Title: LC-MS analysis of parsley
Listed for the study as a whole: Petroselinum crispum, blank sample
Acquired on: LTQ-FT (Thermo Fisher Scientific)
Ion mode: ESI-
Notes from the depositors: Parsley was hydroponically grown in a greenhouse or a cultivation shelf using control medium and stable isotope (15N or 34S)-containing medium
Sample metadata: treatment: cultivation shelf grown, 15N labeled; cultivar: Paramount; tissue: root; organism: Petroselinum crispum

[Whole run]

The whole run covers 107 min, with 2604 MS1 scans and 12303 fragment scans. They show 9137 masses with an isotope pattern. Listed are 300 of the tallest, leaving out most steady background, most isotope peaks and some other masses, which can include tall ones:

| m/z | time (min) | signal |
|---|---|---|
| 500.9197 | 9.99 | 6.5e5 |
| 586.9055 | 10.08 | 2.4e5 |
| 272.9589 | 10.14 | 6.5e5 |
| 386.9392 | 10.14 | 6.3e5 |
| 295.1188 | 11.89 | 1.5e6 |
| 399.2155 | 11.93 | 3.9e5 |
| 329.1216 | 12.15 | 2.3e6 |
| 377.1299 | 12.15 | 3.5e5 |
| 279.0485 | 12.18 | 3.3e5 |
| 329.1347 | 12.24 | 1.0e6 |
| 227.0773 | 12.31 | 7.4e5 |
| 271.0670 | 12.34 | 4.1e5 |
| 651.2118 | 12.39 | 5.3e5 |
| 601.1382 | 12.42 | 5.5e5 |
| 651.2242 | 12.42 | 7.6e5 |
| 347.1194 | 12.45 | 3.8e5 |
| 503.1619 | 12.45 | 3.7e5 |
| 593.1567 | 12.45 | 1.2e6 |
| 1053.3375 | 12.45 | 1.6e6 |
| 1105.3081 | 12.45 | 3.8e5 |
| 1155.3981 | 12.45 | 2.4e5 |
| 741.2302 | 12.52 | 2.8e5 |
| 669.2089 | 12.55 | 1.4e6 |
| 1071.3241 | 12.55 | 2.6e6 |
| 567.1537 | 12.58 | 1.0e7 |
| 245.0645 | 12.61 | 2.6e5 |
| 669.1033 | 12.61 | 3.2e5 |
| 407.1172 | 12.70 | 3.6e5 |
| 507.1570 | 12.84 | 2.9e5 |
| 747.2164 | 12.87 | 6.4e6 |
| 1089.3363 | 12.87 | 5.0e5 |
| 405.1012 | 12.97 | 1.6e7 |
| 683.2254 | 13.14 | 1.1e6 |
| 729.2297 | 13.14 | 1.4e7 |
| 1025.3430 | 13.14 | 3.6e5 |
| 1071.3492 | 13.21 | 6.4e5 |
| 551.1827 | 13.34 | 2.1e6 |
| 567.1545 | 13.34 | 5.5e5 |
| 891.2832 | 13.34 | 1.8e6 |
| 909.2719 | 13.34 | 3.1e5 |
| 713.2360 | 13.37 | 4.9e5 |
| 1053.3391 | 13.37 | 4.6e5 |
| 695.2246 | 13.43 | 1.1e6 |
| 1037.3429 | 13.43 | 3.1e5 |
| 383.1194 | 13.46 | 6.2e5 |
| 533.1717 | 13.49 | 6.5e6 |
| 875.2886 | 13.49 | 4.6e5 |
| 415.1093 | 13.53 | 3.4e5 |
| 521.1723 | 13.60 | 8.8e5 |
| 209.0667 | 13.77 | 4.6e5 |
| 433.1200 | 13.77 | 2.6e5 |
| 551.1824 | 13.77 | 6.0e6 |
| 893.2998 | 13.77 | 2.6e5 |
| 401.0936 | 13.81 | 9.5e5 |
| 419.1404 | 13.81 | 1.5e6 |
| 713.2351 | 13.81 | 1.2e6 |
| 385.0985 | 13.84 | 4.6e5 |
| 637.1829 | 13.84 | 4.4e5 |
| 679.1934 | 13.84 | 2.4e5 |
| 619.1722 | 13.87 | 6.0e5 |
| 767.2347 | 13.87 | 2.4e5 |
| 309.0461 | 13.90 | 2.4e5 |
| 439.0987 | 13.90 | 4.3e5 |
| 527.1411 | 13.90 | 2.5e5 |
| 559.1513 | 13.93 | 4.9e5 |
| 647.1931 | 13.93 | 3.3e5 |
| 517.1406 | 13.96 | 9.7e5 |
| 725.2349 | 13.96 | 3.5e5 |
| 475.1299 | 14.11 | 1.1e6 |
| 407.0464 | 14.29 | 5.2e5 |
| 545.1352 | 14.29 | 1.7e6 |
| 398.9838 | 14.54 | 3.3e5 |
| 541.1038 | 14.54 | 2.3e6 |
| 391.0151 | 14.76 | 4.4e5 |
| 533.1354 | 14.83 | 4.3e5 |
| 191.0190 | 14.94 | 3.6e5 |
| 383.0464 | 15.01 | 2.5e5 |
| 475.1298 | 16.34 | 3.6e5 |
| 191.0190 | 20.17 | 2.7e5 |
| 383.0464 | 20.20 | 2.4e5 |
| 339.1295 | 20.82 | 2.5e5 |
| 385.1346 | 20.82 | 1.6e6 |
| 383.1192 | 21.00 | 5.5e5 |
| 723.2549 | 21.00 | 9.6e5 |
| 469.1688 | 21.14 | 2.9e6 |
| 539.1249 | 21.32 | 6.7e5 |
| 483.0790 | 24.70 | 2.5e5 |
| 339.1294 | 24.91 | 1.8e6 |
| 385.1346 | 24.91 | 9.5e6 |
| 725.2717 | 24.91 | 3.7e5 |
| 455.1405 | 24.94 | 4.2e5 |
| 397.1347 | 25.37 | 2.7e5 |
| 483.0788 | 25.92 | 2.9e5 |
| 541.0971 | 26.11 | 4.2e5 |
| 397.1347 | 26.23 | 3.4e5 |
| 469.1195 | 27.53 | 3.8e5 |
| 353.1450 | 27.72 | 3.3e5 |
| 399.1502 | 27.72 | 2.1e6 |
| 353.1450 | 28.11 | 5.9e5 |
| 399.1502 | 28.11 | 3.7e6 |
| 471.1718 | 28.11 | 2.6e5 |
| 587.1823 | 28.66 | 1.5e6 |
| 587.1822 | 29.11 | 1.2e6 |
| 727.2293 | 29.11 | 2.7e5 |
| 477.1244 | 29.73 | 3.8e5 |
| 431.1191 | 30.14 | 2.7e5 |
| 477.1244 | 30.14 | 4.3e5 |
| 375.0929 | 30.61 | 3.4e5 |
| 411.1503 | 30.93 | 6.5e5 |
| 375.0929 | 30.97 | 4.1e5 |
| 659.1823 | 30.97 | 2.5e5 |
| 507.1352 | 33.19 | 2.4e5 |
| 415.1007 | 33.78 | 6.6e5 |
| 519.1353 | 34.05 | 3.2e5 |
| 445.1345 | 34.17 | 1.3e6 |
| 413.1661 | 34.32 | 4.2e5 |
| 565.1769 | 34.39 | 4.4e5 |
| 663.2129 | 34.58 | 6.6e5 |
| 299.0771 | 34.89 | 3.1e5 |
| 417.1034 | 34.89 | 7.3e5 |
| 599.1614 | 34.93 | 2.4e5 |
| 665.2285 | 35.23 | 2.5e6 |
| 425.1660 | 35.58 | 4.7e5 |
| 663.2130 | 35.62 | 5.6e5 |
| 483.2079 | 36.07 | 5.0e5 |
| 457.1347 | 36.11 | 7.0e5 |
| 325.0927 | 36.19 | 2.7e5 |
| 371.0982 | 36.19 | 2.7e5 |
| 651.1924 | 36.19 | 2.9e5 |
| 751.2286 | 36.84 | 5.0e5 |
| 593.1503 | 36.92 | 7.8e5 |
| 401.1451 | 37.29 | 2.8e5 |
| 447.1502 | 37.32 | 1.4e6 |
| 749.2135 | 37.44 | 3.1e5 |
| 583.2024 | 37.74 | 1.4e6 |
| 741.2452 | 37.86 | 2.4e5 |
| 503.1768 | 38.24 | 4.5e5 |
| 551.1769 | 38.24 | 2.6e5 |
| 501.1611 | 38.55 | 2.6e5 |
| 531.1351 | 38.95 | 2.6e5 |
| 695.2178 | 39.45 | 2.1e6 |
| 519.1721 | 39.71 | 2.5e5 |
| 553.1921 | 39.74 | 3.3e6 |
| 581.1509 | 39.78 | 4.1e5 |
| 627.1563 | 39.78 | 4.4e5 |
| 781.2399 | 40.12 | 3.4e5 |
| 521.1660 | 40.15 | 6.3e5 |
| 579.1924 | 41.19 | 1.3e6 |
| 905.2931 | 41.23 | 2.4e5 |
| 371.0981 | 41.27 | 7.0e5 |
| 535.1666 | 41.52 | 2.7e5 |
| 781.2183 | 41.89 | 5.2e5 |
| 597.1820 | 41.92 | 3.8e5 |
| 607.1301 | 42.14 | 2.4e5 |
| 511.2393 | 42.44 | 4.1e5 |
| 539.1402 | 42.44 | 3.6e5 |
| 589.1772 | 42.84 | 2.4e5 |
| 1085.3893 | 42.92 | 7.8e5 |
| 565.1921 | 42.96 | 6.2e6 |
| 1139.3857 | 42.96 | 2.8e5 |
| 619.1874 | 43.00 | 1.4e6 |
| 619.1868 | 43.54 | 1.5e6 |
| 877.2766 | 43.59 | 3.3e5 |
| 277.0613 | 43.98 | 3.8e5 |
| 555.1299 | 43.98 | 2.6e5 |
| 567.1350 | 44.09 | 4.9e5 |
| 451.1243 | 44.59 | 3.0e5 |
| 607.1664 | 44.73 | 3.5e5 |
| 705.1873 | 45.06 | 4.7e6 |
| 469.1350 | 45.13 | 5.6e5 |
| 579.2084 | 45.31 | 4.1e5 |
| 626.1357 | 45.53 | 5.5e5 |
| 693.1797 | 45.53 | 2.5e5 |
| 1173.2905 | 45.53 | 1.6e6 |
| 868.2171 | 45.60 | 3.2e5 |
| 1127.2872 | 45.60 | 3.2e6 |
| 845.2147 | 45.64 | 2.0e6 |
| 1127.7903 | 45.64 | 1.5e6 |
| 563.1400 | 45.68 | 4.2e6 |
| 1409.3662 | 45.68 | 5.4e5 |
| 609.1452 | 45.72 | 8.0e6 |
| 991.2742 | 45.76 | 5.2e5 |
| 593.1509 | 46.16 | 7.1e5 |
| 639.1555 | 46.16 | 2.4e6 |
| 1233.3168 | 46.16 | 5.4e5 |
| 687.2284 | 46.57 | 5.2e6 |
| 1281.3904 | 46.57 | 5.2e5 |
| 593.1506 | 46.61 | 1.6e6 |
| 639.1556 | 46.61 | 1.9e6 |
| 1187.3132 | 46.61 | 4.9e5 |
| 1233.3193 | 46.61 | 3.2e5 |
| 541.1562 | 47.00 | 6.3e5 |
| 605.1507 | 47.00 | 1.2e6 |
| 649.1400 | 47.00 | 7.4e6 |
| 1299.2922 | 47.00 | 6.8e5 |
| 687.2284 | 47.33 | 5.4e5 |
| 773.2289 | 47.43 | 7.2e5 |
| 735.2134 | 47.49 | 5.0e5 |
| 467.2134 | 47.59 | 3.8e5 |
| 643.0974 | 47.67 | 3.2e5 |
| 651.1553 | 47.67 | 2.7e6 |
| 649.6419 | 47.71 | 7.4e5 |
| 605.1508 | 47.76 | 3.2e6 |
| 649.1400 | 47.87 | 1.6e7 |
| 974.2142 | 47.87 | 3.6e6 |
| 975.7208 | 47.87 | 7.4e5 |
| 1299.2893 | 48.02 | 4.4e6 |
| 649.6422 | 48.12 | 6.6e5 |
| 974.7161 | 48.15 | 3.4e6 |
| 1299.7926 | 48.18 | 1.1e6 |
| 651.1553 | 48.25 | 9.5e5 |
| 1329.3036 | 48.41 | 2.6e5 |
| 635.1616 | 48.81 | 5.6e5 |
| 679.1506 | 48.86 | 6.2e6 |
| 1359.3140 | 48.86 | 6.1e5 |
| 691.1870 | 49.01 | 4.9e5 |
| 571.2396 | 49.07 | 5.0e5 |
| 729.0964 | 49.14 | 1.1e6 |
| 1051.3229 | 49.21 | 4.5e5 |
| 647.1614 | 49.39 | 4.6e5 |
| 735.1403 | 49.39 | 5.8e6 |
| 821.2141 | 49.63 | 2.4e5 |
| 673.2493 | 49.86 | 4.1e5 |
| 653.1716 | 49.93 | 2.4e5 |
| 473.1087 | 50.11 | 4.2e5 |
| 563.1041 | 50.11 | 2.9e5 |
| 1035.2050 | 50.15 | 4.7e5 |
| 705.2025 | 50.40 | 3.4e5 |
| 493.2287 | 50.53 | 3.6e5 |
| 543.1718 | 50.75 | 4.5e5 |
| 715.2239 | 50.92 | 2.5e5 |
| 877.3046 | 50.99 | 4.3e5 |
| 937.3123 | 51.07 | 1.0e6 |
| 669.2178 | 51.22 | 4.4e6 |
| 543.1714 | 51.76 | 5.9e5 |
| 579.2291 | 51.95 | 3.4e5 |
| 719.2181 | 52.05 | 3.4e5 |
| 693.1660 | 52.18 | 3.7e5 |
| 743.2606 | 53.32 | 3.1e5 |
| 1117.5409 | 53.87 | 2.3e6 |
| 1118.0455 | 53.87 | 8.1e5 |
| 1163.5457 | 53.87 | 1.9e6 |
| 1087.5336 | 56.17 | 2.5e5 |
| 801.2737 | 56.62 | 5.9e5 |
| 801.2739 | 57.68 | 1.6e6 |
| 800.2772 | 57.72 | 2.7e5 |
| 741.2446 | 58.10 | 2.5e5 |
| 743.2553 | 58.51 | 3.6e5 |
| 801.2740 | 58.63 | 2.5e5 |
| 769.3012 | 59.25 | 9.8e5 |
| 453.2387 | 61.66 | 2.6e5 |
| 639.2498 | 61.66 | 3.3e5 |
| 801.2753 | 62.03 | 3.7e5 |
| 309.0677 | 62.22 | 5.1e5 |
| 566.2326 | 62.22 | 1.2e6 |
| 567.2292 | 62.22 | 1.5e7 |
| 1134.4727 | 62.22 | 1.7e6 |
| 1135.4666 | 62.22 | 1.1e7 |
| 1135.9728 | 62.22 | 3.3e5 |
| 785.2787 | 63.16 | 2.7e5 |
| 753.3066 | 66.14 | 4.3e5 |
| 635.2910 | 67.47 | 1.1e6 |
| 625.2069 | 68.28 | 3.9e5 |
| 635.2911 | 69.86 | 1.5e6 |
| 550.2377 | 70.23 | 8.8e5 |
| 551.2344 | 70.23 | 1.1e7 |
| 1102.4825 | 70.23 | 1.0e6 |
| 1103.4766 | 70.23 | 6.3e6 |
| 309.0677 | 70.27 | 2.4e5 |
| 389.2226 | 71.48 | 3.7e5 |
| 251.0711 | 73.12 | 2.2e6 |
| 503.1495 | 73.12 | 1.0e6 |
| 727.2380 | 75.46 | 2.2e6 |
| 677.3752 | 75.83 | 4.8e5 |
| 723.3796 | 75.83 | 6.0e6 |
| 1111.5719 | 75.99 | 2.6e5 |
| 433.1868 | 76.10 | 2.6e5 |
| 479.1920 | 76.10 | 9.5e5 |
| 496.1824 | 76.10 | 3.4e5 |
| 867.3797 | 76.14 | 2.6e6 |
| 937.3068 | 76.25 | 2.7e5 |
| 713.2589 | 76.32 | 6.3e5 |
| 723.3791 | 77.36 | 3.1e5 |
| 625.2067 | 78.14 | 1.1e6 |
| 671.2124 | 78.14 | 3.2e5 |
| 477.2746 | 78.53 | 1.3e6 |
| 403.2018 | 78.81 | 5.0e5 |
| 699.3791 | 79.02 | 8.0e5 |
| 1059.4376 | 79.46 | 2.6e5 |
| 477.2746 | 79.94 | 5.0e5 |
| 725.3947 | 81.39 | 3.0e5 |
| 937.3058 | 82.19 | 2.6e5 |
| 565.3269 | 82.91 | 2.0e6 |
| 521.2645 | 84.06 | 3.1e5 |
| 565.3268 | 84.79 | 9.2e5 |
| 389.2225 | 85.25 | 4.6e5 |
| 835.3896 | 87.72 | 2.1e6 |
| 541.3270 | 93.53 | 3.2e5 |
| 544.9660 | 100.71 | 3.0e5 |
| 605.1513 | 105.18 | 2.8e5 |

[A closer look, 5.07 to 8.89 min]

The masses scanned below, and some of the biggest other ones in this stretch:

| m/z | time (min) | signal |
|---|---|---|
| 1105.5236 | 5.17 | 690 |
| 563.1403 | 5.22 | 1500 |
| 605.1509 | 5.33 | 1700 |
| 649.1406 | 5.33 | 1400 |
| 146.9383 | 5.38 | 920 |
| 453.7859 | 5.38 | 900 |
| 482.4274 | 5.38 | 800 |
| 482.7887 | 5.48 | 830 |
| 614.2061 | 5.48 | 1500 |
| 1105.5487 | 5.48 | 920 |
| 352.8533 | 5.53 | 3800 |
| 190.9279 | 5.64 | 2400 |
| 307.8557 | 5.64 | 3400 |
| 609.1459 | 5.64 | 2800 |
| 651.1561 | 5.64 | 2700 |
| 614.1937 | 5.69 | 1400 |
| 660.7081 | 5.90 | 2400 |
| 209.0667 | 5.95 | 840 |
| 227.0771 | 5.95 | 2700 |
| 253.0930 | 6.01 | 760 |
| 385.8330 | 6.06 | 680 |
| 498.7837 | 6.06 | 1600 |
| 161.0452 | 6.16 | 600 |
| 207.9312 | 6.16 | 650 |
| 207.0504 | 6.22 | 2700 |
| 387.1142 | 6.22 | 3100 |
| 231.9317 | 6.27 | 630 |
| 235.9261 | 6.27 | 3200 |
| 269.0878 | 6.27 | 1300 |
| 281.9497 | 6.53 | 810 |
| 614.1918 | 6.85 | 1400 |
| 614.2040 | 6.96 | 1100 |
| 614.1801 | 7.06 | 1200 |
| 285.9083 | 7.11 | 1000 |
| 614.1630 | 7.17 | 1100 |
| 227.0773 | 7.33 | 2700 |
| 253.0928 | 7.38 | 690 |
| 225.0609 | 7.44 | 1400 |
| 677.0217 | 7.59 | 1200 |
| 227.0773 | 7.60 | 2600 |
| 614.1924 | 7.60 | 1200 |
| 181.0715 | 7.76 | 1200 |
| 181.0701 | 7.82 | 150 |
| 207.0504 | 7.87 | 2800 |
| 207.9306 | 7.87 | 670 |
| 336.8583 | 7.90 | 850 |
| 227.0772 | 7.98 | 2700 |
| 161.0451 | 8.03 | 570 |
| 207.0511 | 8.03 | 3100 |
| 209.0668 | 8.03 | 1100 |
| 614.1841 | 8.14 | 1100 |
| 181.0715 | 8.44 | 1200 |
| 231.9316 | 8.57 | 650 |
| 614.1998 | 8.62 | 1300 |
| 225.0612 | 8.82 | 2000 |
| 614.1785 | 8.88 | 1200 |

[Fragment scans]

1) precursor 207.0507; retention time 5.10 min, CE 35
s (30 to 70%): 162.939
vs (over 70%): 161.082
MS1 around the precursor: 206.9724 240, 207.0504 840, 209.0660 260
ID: Ion formula probably C7H11O7-. This ion alone may not settle the call. Much of the strong signal is not assigned to this ion.

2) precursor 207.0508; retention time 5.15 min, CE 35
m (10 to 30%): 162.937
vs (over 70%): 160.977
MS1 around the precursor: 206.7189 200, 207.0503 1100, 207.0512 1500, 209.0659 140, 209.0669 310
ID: Ion formula probably C7H11O7-. This ion alone may not settle the call. Much of the strong signal is not assigned to this ion.

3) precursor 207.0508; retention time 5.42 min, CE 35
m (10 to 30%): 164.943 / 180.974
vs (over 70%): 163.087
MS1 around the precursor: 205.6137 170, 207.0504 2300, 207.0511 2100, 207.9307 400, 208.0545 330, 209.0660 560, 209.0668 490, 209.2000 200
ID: Ion formula probably C7H11O7-. Much of the strong signal is not assigned to this ion.

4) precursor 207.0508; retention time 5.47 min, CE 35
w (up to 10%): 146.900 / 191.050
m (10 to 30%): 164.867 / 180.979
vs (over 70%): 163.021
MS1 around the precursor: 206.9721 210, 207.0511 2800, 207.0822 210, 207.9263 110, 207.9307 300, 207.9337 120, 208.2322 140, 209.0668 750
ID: Ion formula probably C7H11O7-. Much of the strong signal is not assigned to this ion.

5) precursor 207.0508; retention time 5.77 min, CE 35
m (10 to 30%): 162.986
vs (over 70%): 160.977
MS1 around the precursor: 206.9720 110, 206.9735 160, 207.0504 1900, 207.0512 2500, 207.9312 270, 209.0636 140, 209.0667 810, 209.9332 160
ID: Ion formula probably C7H11O7-. Much of the strong signal is not assigned to this ion.

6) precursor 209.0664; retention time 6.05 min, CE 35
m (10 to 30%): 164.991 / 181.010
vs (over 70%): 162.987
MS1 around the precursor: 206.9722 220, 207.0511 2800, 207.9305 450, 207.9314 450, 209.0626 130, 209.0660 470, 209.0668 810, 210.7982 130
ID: Ion formula probably C7H13O7-. This ion alone may not settle the call. Much of the strong signal is not assigned to this ion.

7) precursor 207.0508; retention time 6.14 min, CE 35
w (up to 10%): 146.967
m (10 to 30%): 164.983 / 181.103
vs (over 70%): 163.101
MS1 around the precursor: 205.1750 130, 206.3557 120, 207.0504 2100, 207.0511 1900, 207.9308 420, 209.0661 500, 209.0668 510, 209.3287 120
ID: Ion formula probably C7H11O7-. Much of the strong signal is not assigned to this ion. The spectrum may be mixed.

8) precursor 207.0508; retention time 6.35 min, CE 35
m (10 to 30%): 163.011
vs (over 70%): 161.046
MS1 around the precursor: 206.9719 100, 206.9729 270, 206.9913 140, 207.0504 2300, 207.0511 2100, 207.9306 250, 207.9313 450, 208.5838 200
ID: Ion formula C7H11O7-; adduct and structure open.
Peaks:
161.046 C6H9O5-

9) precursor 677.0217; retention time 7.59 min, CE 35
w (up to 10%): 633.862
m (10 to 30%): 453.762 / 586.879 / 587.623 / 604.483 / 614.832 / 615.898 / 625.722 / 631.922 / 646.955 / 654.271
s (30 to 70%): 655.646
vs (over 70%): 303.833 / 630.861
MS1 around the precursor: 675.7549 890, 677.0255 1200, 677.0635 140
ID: Reads as inorganic or metal-containing ion.

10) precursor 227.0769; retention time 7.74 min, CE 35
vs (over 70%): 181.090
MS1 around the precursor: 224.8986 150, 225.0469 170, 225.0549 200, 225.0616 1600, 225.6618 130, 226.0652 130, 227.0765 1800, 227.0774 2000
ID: Ion formula probably C7H15O8-. This ion alone may not settle the call. Much of the strong signal is not assigned to this ion.

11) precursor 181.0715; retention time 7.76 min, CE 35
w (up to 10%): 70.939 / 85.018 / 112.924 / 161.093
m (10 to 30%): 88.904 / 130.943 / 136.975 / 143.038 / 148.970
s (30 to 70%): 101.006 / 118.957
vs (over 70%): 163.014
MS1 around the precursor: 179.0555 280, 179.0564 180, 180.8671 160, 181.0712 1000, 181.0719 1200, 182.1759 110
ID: Ion formula probably C6H13O6-. Much of the strong signal is not assigned to this ion. The spectrum may be mixed.

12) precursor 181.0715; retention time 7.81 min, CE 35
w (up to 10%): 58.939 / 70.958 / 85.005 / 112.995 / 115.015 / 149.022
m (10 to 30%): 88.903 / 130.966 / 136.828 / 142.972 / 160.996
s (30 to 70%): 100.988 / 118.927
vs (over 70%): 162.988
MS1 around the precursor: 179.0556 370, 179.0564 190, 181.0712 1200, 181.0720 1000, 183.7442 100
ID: Ion formula probably C6H13O6-. Much of the strong signal is not assigned to this ion.

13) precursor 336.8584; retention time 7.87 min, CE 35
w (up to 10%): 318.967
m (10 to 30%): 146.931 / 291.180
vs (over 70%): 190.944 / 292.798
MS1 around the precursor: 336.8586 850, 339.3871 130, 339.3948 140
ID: Reads as inorganic or metal-containing ion.

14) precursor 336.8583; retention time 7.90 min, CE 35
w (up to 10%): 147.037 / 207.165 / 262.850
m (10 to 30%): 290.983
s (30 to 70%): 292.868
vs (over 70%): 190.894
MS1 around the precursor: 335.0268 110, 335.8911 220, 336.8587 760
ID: Reads as inorganic or metal-containing ion.

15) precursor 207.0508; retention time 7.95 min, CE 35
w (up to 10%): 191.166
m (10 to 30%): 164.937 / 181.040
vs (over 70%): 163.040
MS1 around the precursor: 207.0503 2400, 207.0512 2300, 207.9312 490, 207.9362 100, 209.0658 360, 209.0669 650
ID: Ion formula probably C7H11O7-. Much of the strong signal is not assigned to this ion. The spectrum may be mixed.

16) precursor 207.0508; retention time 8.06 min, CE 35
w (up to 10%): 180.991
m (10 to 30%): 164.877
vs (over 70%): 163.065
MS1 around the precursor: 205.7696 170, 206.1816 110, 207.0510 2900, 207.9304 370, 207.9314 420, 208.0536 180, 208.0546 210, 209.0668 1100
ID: Ion formula probably C7H11O7-.

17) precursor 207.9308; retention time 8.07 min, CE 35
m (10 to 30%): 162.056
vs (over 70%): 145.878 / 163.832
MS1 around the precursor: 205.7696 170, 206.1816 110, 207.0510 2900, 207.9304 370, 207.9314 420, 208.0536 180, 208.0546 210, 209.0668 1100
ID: Reads as inorganic or metal-containing ion. The spectrum may be mixed.

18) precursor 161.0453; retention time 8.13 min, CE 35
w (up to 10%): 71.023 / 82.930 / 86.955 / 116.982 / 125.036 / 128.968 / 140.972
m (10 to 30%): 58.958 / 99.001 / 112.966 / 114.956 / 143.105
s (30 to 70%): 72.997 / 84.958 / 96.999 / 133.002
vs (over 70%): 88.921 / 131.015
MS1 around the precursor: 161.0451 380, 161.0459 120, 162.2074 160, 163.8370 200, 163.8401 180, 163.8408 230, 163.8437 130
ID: Ion formula probably C6H9O5-. This ion alone may not settle the call. Much of the strong signal is not assigned to this ion.

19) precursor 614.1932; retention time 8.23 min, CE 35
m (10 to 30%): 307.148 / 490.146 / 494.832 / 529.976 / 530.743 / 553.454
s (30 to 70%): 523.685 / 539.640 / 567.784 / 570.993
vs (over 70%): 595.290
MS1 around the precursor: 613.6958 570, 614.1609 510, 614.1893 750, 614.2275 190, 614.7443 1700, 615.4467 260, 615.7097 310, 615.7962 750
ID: Ion formula probably C31H31F3N3O5S-. Much of the strong signal is not assigned to this ion. The spectrum may be mixed.

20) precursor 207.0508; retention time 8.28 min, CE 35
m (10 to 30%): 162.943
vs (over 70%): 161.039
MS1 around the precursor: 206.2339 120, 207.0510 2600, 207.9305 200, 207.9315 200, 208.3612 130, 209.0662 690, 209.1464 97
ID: Ion formula probably C7H11O7-. This ion alone may not settle the call. Much of the strong signal is not assigned to this ion.

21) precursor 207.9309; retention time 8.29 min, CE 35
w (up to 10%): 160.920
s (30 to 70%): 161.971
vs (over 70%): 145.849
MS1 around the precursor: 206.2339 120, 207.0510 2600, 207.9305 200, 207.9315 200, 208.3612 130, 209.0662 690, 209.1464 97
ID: Reads as inorganic or metal-containing ion. The spectrum may be mixed.

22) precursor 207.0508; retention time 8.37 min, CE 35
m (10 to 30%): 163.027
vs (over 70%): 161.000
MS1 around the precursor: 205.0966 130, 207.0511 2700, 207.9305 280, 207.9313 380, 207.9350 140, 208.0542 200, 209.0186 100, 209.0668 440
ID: Ion formula probably C7H11O7-. Much of the strong signal is not assigned to this ion.

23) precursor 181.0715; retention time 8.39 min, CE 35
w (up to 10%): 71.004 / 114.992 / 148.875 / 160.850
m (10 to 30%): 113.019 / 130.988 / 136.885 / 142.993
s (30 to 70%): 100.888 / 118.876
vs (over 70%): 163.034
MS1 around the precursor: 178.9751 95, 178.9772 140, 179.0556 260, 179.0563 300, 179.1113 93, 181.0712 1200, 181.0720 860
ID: Ion formula probably C6H13O6-. A better scan would help confirm this. Much of the strong signal is not assigned to this ion.

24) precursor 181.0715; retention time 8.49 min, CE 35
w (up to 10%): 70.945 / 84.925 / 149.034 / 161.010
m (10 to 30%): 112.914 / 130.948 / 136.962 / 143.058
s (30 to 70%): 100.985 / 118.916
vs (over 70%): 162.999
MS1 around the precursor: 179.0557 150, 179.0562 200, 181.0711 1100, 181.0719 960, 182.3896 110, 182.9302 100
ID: Ion formula probably C6H13O6-. Much of the strong signal is not assigned to this ion.

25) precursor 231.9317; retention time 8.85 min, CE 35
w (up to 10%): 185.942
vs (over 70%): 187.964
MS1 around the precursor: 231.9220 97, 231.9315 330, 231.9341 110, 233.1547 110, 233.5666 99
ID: Reads as inorganic or metal-containing ion.

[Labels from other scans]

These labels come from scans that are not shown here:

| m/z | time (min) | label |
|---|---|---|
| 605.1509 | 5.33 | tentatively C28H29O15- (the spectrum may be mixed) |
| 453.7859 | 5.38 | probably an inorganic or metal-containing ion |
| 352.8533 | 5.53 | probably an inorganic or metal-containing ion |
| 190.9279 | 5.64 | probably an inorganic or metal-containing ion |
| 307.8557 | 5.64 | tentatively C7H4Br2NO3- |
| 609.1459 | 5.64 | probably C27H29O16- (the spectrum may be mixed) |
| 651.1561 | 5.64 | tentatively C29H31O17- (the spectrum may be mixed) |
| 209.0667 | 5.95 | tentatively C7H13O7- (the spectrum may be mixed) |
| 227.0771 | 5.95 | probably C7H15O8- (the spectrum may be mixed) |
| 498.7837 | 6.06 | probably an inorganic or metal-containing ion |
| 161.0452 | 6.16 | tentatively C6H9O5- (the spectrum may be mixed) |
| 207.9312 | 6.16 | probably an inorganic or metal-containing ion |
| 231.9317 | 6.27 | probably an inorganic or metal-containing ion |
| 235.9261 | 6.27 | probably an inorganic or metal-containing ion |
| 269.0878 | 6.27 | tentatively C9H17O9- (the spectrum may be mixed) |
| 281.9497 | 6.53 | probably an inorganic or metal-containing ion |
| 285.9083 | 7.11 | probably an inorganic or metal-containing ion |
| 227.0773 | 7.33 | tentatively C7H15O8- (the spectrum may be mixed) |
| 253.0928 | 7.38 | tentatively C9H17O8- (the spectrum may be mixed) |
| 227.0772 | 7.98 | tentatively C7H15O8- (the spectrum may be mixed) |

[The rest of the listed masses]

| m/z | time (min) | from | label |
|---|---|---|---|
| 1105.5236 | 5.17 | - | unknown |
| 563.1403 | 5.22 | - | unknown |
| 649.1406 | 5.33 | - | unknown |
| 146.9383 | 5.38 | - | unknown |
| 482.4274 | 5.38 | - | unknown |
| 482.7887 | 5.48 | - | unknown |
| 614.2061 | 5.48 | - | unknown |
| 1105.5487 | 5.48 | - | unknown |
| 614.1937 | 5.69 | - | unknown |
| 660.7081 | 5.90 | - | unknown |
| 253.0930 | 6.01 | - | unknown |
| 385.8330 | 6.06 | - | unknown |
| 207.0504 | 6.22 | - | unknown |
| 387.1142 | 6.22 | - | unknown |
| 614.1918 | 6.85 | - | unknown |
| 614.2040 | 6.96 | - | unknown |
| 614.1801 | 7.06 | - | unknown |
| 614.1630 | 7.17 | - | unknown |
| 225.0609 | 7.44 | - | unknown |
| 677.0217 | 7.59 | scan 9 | probably an inorganic or metal-containing ion |
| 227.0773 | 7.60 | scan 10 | tentatively C7H15O8- (the spectrum may be mixed) |
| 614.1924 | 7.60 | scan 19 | tentatively C31H31F3N3O5S- (the spectrum may be mixed) |
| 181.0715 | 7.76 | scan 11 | tentatively C6H13O6- (the spectrum may be mixed) |
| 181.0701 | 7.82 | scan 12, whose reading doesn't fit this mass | unknown |
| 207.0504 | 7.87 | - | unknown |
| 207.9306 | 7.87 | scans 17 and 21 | probably an inorganic or metal-containing ion |
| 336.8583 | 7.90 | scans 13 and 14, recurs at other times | probably an inorganic or metal-containing ion (perhaps background, or a peak's tail) |
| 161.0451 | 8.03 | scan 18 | tentatively C6H9O5- (the spectrum may be mixed) |
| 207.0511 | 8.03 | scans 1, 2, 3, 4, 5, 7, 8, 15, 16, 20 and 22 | tentatively C7H11O7- (the spectrum may be mixed) |
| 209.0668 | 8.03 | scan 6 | tentatively C7H13O7- (the spectrum may be mixed) |
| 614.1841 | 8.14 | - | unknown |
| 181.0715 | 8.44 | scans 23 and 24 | tentatively C6H13O6- (the spectrum may be mixed) |
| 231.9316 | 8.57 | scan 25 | probably an inorganic or metal-containing ion |
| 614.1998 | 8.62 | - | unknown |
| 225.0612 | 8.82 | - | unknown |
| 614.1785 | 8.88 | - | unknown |